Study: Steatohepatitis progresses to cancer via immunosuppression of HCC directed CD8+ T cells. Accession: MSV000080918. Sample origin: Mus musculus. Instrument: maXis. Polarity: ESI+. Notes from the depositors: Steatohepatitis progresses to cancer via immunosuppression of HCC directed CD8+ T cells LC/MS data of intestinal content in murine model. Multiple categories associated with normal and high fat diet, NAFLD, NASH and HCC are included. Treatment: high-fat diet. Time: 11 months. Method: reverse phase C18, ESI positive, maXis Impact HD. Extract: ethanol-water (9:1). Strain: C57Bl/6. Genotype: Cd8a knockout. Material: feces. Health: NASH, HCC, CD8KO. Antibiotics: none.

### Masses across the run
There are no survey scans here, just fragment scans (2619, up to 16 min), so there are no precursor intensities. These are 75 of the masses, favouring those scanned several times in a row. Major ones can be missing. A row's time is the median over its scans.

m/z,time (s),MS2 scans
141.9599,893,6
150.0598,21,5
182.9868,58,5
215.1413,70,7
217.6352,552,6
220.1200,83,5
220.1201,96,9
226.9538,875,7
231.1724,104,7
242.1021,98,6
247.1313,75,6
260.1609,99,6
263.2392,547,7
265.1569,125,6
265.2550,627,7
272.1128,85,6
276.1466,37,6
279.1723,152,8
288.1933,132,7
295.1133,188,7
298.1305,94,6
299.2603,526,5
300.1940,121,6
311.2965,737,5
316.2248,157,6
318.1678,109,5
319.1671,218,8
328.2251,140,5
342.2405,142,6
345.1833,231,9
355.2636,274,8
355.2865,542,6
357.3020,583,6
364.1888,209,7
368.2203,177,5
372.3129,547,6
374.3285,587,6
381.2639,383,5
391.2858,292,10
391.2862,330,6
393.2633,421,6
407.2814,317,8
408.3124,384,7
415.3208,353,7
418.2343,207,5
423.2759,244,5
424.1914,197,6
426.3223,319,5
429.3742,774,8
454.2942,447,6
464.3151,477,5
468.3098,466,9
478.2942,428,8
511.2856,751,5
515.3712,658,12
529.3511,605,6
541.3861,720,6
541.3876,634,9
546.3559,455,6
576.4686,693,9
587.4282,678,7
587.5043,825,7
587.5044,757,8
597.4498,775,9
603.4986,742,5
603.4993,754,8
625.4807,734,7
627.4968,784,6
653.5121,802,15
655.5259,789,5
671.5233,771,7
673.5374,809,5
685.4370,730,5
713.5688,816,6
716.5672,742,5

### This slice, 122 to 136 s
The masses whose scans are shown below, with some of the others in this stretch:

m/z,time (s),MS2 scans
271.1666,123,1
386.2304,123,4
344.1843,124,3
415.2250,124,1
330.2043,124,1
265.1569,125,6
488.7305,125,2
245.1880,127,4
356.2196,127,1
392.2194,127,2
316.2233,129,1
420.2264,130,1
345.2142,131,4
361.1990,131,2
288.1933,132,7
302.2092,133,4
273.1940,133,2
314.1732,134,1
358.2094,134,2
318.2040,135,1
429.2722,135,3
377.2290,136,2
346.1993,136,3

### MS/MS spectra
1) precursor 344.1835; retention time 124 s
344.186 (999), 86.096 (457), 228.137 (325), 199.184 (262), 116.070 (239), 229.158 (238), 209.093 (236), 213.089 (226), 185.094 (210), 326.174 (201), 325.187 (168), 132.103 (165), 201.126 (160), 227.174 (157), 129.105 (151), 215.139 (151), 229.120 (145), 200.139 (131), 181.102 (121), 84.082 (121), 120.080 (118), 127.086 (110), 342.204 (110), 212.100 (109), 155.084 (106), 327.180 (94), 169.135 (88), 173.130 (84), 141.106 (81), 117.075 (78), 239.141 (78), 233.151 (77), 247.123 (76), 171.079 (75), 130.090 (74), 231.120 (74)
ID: Tentative composition C15H26N3O6+. This scan alone may not settle the call.
Peak formulas, by exact mass: 84.082 = C5H10N+; 86.096 = C5H12N+; 116.070 = C5H10NO2+; 127.086 = C6H11N2O+; 132.103 = C6H14NO2+; 169.135 = C9H17N2O+ (loss of C6H9NO5); 171.079 = C7H11N2O3+ (loss of C8H15NO3); 173.130 = C8H17N2O2+ (loss of C7H9NO4); 181.102 = C14H13+; 185.094 = C8H13N2O3+ (loss of C7H13NO3); 200.139 = C9H18N3O2+ (loss of C6H8O4); 209.093 = C10H13N2O3+ (loss of C5H13NO3); 213.089 = C9H13N2O4+ (loss of C6H13NO2); 215.139 = C10H19N2O3+ (loss of C5H7NO3); 229.120 = C10H17N2O4+ (loss of C5H9NO2); 229.158 = C11H21N2O3+ (loss of C4H5NO3); 233.151 = C10H21N2O4+ (loss of C5H5NO2); 239.141 = C12H19N2O3+ (loss of C3H7NO3); 326.174 = C15H24N3O5+ (loss of H2O); 344.186 = C15H26N3O6+ precursor

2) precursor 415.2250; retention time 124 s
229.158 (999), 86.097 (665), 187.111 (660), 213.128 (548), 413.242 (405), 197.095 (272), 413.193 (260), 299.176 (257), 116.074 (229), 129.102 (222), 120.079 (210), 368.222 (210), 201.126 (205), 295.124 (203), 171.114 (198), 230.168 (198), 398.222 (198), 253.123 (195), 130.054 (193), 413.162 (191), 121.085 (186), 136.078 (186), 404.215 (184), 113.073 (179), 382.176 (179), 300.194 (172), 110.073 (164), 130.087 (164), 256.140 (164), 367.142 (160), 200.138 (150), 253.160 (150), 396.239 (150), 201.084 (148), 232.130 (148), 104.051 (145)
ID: By mass alone: 113.073 C5H9N2O+, 86.097 C5H12N+. Often a marker: 86.097 (leucine or isoleucine immonium); isomers are possible.

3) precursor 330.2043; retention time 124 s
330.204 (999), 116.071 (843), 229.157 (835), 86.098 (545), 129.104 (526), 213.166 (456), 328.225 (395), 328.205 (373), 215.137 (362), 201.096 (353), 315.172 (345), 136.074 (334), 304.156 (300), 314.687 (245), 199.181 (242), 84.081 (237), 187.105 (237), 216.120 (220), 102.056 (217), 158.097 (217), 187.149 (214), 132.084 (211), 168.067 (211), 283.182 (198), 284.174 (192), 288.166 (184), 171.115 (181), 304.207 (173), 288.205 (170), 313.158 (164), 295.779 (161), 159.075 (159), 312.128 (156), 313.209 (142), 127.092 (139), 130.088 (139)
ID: Ion C15H28N3O5+, likely [M+H]+ of C15H27N3O5; structure open. This scan alone may not settle the call.
Peak formulas, by exact mass: 84.081 = C5H10N+; 86.098 = C5H12N+; 102.056 = C4H8NO2+; 116.071 = C5H10NO2+; 129.104 = C6H13N2O+; 130.088 = C6H12NO2+; 158.097 = C11H12N+; 168.067 = C8H10NO3+ (loss of C7H18N2O2); 171.115 = C8H15N2O2+ (loss of C7H13NO3); 187.149 = C14H19+; 199.181 = C11H23N2O+ (loss of C4H5NO4); 229.157 = C11H21N2O3+ (loss of C4H7NO2); 330.204 = C15H28N3O5+ precursor
Chance of each structure for C15H27N3O5 [M+H]+: Thr-Ile-Pro, CCC(C)C(NC(=O)C(N)C(C)O)C(=O)N1CCCC1C(=O)O 7%; Thr-Leu-Pro, CC(C)CC(NC(=O)C(N)C(C)O)C(=O)N1CCCC1C(=O)O 5%; Ile-Thr-Pro, CCC(C)C(N)C(=O)NC(C(=O)N1CCCC1C(=O)O)C(C)O 4%; Leu-Thr-Pro, CC(C)CC(N)C(=O)NC(C(=O)N1CCCC1C(=O)O)C(C)O 3%; something else 81%

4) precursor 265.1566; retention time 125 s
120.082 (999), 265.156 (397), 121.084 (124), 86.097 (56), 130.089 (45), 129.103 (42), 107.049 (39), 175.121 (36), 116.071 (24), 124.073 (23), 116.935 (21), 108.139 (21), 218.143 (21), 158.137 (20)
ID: Likely Phenylalanylvaline, CC(C)C(NC(=O)C(N)Cc1ccccc1)C(=O)O or a close isomer (C14H20N2O3, [M+H]+). Class: Carboxylic acids and derivatives.
Peak formulas, by exact mass: 86.097 = C5H12N+ (loss of C9H9NO3); 120.082 = C8H10N+ (loss of C6H11NO3); 129.103 = C6H13N2O+ (loss of C8H8O2); 265.156 = C14H21N2O3+ precursor

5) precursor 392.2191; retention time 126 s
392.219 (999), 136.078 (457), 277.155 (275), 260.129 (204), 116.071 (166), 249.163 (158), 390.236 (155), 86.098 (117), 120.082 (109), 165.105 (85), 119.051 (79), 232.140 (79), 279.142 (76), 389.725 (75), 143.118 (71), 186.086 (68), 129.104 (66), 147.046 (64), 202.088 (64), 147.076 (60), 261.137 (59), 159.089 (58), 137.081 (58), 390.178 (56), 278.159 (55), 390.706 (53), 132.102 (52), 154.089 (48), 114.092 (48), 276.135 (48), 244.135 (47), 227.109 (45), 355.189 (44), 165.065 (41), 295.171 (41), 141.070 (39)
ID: Tentative composition C20H30N3O5+. This scan alone may not settle the call.
Peak formulas, by exact mass: 86.098 = C5H12N+; 114.092 = C6H12NO+; 116.071 = C5H10NO2+; 119.051 = C8H7O+; 120.082 = C8H10N+; 129.104 = C6H13N2O+; 132.102 = C6H14NO2+; 136.078 = C8H10NO+; 141.070 = C11H9+; 143.118 = C7H15N2O+; 147.046 = C9H7O2+; 147.076 = C5H11N2O3+; 165.105 = C9H13N2O+; 202.088 = C12H12NO2+ (loss of C8H18N2O3); 227.109 = C15H15O2+ (loss of C5H15N3O3); 244.135 = C15H18NO2+ (loss of C5H12N2O3); 260.129 = C15H18NO3+ (loss of C5H12N2O2); 276.135 = C14H18N3O3+ (loss of C6H12O2); 277.155 = C15H21N2O3+ (loss of C5H9NO2); 392.219 = C20H30N3O5+ precursor
Chance of each structure for C20H29N3O5 [M+H]+: Leu-Tyr-Pro, CC(C)CC(N)C(=O)NC(Cc1ccc(O)cc1)C(=O)N1CCCC1C(=O)O 11%; Ile-Tyr-Pro, CCC(C)C(N)C(=O)NC(Cc1ccc(O)cc1)C(=O)N1CCCC1C(=O)O 7%; Tyr-Ile-Pro, CCC(C)C(NC(=O)C(N)Cc1ccc(O)cc1)C(=O)N1CCCC1C(=O)O 5%; Tyr-Leu-Pro, CC(C)CC(NC(=O)C(N)Cc1ccc(O)cc1)C(=O)N1CCCC1C(=O)O 5%; something else 72%

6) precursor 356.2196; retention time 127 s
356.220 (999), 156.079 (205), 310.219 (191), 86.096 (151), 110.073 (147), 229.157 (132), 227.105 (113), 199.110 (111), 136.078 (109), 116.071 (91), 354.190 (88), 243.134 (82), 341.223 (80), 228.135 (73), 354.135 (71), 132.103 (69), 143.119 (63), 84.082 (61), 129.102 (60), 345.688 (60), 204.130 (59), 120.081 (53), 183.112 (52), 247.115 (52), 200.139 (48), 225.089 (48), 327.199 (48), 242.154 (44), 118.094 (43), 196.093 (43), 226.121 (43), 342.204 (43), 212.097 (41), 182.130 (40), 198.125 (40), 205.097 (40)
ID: Tentative composition C17H30N3O5+. This scan alone may not settle the call.
Peak formulas, by exact mass: 84.082 = C5H10N+; 86.096 = C5H12N+; 116.071 = C5H10NO2+; 120.081 = C8H10N+; 129.102 = C6H13N2O+; 132.103 = C6H14NO2+; 143.119 = C7H15N2O+; 182.130 = C9H16N3O+ (loss of C8H14O4); 183.112 = C9H15N2O2+ (loss of C8H15NO3); 196.093 = C5H14N3O5+ (loss of C12H16); 198.125 = C9H16N3O2+ (loss of C8H14O3); 199.110 = C9H15N2O3+ (loss of C8H15NO2); 200.139 = C9H18N3O2+ (loss of C8H12O3); 225.089 = C10H13N2O4+ (loss of C7H17NO); 226.121 = C10H16N3O3+ (loss of C7H14O2); 227.105 = C10H15N2O4+ (loss of C7H15NO); 228.135 = C10H18N3O3+ (loss of C7H12O2); 229.157 = C11H21N2O3+ (loss of C6H9NO2); 242.154 = C16H20NO+; 243.134 = C11H19N2O4+ (loss of C6H11NO); 342.204 = C16H28N3O5+ (loss of CH2); 356.220 = C17H30N3O5+ precursor

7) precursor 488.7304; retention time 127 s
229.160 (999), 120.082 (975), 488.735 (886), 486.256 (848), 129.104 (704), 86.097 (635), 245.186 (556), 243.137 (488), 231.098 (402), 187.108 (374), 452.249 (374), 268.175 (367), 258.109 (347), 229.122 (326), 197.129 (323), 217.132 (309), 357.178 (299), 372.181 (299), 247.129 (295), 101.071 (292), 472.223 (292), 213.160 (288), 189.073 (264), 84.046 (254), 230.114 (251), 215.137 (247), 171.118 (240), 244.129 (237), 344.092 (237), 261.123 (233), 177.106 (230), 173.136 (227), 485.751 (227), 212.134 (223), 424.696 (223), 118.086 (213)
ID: By mass alone: 171.118 C13H15+, 120.082 C8H10N+, 118.086 C5H12NO2+, 101.071 C4H9N2O+, 86.097 C5H12N+, 84.046 C4H6NO+. Often a marker: 120.082 (phenylalanine immonium), 86.097 (leucine or isoleucine immonium), 84.046 (glutamate or glutamine fragment); isomers are possible.

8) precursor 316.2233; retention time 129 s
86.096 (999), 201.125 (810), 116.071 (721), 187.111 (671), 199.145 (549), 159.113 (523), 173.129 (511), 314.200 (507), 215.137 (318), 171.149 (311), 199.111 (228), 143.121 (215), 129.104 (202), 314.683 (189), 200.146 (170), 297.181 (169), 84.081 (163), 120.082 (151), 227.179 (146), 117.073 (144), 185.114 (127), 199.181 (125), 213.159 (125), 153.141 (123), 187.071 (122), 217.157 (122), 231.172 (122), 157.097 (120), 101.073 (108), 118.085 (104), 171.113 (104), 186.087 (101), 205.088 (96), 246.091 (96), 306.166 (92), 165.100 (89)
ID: By mass alone: 153.141 C9H17N2+, 120.082 C8H10N+, 116.071 C5H10NO2+, 86.096 C5H12N+, 84.081 C5H10N+. Often a marker: 120.082 (phenylalanine immonium), 86.096 (leucine or isoleucine immonium), 84.081 (lysine or pipecolate immonium); isomers are possible. Candidate ion formulas, none certain: C15H30N3O4+, score 0.18.

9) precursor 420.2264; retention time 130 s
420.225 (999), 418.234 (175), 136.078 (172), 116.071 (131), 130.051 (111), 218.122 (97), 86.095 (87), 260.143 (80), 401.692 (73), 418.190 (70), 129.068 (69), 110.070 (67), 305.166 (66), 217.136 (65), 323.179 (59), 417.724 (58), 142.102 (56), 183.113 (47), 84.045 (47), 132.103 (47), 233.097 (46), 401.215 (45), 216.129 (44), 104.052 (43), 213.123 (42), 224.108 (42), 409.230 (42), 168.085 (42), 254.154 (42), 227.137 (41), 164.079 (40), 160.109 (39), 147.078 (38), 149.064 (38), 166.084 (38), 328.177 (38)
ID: Ion C20H30N5O5+, likely [M+H]+ of C20H29N5O5; structure open. This scan alone may not settle the call.
Peak formulas, by exact mass: 84.045 = C4H6NO+; 116.071 = C5H10NO2+; 129.068 = C5H9N2O2+; 130.051 = C5H8NO3+; 132.103 = C6H14NO2+; 147.078 = C5H11N2O3+; 160.109 = C6H14N3O2+; 166.084 = C4H12N3O4+; 183.113 = C9H15N2O2+; 217.136 = C13H17N2O+; 224.108 = C15H14NO+ (loss of C5H16N4O4); 227.137 = C6H19N4O5+ (loss of C14H11N); 233.097 = C17H13O+; 254.154 = C17H20NO+ (loss of C3H10N4O4); 328.177 = C17H22N5O2+ (loss of C3H8O3); 420.225 = C20H30N5O5+ precursor
Chance of each structure for C20H29N5O5 [M+H]+: NC(N)=NCCCCC(=O)NC(Cc1ccc(O)cc1)C(=O)N1CCCC1C(=O)O (in silico) 16%; something else 84%

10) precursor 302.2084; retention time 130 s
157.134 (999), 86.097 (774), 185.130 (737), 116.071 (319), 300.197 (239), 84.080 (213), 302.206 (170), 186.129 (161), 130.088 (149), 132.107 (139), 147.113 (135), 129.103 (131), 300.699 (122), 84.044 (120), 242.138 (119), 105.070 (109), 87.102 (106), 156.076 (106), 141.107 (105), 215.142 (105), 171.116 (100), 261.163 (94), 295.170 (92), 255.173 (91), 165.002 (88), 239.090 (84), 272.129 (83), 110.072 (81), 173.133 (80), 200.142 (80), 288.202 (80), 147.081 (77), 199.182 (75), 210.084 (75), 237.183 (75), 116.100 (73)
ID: Ion C14H28N3O4+, likely [M+H]+ of C14H27N3O4; structure open.
Peak formulas, by exact mass: 84.044 = C4H6NO+; 84.080 = C5H10N+; 86.097 = C5H12N+; 105.070 = C8H9+; 110.072 = C5H8N3+ (loss of C9H20O4); 116.071 = C5H10NO2+ (loss of C9H18N2O2); 129.103 = C6H13N2O+ (loss of C8H15NO3); 130.088 = C6H12NO2+ (loss of C8H16N2O2); 147.081 = C10H11O+; 147.113 = C6H15N2O2+ (loss of C8H13NO2); 156.076 = C6H10N3O2+ (loss of C8H18O2); 157.134 = C8H17N2O+ (loss of C6H11NO3); 171.116 = C13H15+; 173.133 = C13H17+; 185.130 = C9H17N2O2+ (loss of C5H11NO2); 186.129 = C13H16N+; 199.182 = C11H23N2O+ (loss of C3H5NO3); 237.183 = C10H25N2O4+ (loss of C4H3N); 242.138 = C12H20NO4+ (loss of C2H8N2); 255.173 = C13H23N2O3+ (loss of CH5NO); 302.206 = C14H28N3O4+ precursor
Chance of each structure for C14H27N3O4 [M+H]+: Ala-Ile-Val, CCC(C)C(NC(=O)C(C)N)C(=O)NC(C(=O)O)C(C)C 6%; Ala-Leu-Val, CC(C)CC(NC(=O)C(C)N)C(=O)NC(C(=O)O)C(C)C 4%; something else 90%

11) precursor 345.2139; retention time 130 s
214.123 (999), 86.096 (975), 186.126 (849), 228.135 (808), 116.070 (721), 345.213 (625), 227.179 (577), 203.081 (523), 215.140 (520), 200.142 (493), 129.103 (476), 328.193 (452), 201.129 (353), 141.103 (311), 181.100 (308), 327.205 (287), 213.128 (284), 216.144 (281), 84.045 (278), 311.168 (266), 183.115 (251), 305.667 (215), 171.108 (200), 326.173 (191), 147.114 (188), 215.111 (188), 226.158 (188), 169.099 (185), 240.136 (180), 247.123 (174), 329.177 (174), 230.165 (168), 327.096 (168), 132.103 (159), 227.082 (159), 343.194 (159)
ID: Ion C15H29N4O5+, likely [M+H]+ of C15H28N4O5; structure open. This scan alone may not settle the call.
Peak formulas, by exact mass: 84.045 = C4H6NO+; 86.096 = C5H12N+; 129.103 = C6H13N2O+; 132.103 = C6H14NO2+; 141.103 = C7H13N2O+; 147.114 = C6H15N2O2+ (loss of C9H14N2O3); 169.099 = C8H13N2O2+ (loss of C7H16N2O3); 183.115 = C9H15N2O2+ (loss of C6H14N2O3); 214.123 = C14H16NO+; 215.140 = C10H19N2O3+ (loss of C5H10N2O2); 227.179 = C12H23N2O2+ (loss of C3H6N2O3); 228.135 = C10H18N3O3+ (loss of C5H11NO2); 230.165 = C14H20N3+; 240.136 = C11H18N3O3+ (loss of C4H11NO2); 327.205 = C15H27N4O4+ (loss of H2O); 345.213 = C15H29N4O5+ precursor
Chance of each structure for C15H28N4O5 [M+H]+: Ile-Asn-Val, CCC(C)C(N)C(=O)NC(CC(N)=O)C(=O)NC(C(=O)O)C(C)C 12%; Leu-Asn-Val, CC(C)CC(N)C(=O)NC(CC(N)=O)C(=O)NC(C(=O)O)C(C)C 7%; something else 81%

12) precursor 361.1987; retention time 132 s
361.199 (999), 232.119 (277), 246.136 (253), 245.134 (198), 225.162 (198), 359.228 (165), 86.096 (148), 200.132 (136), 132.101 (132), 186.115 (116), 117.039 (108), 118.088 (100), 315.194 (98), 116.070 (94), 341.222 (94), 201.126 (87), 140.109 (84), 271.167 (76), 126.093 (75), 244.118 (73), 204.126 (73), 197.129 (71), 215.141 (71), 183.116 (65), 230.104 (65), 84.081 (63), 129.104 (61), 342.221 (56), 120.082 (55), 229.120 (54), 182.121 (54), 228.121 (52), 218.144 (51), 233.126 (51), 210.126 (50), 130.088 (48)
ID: Tentative composition C16H29N2O7+. This scan alone may not settle the call.
Peak formulas, by exact mass: 84.081 = C5H10N+; 86.096 = C5H12N+; 116.070 = C5H10NO2+; 118.088 = C5H12NO2+; 120.082 = C8H10N+; 126.093 = C7H12NO+; 129.104 = C6H13N2O+; 130.088 = C6H12NO2+; 132.101 = C6H14NO2+; 140.109 = C8H14NO+; 183.116 = C14H15+; 186.115 = C9H16NO3+ (loss of C7H13NO4); 197.129 = C10H17N2O2+ (loss of C6H12O5); 201.126 = C9H17N2O3+ (loss of C7H12O4); 215.141 = C10H19N2O3+ (loss of C6H10O4); 225.162 = C12H21N2O2+ (loss of C4H8O5); 229.120 = C10H17N2O4+ (loss of C6H12O3); 230.104 = C10H16NO5+ (loss of C6H13NO2); 232.119 = C10H18NO5+ (loss of C6H11NO2); 244.118 = C11H18NO5+ (loss of C5H11NO2); 246.136 = C11H20NO5+ (loss of C5H9NO2); 271.167 = C13H23N2O4+ (loss of C3H6O3); 315.194 = C15H27N2O5+ (loss of CH2O2); 361.199 = C16H29N2O7+ precursor

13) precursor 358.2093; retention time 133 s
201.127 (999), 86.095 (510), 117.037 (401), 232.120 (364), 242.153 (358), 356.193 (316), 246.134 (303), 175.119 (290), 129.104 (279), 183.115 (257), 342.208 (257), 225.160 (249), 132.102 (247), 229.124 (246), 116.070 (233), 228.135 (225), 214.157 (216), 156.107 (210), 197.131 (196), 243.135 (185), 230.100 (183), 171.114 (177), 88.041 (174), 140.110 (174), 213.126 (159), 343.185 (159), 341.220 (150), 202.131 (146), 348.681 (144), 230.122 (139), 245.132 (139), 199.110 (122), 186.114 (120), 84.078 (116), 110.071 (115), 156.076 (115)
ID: By mass alone: 116.070 C5H10NO2+, 88.041 C3H6NO2+, 86.095 C5H12N+. Often a marker: 86.095 (leucine or isoleucine immonium); isomers are possible.

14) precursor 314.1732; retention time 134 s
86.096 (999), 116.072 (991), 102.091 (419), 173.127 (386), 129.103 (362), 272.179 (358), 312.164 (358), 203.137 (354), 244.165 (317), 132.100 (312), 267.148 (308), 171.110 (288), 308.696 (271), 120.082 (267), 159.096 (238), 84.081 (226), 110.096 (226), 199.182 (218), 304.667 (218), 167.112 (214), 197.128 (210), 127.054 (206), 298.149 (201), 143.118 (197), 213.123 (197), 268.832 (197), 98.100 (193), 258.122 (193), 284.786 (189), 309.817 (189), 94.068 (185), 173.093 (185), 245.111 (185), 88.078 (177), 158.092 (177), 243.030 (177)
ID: By mass alone: 120.082 C8H10N+, 116.072 C5H10NO2+, 86.096 C5H12N+, 84.081 C5H10N+. Often a marker: 120.082 (phenylalanine immonium), 86.096 (leucine or isoleucine immonium), 84.081 (lysine or pipecolate immonium); isomers are possible.

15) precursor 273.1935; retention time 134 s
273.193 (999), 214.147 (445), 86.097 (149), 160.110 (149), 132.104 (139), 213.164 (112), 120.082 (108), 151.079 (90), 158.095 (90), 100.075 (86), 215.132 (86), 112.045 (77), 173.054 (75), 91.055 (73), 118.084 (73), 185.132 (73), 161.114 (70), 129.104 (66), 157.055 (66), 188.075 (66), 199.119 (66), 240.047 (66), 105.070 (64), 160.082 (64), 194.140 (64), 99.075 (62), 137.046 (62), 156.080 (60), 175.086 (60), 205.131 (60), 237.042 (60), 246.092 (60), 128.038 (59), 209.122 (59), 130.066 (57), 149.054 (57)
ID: Ion formula C12H25N4O3+; adduct and structure open. This scan alone may not settle the call.

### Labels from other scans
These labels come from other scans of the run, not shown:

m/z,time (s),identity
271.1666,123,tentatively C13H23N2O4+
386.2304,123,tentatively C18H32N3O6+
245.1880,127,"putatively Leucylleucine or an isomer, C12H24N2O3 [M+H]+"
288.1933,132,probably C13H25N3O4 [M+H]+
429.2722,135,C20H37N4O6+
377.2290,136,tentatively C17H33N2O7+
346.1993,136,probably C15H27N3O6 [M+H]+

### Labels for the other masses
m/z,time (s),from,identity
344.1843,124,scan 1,tentatively C15H26N3O6+
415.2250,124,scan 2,not assigned
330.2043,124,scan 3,probably C15H27N3O5 [M+H]+
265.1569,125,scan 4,"likely Phenylalanylvaline or an isomer, C14H20N2O3 [M+H]+"
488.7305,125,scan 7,not assigned
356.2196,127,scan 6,tentatively C17H30N3O5+
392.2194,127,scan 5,tentatively C20H30N3O5+
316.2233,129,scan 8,not assigned
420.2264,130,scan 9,probably C20H29N5O5 [M+H]+
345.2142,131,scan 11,probably C15H28N4O5 [M+H]+
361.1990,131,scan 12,tentatively C16H29N2O7+
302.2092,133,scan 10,probably C14H27N3O4 [M+H]+
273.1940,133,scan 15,probably C12H25N4O3+
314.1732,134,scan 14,not assigned
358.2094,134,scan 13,not assigned
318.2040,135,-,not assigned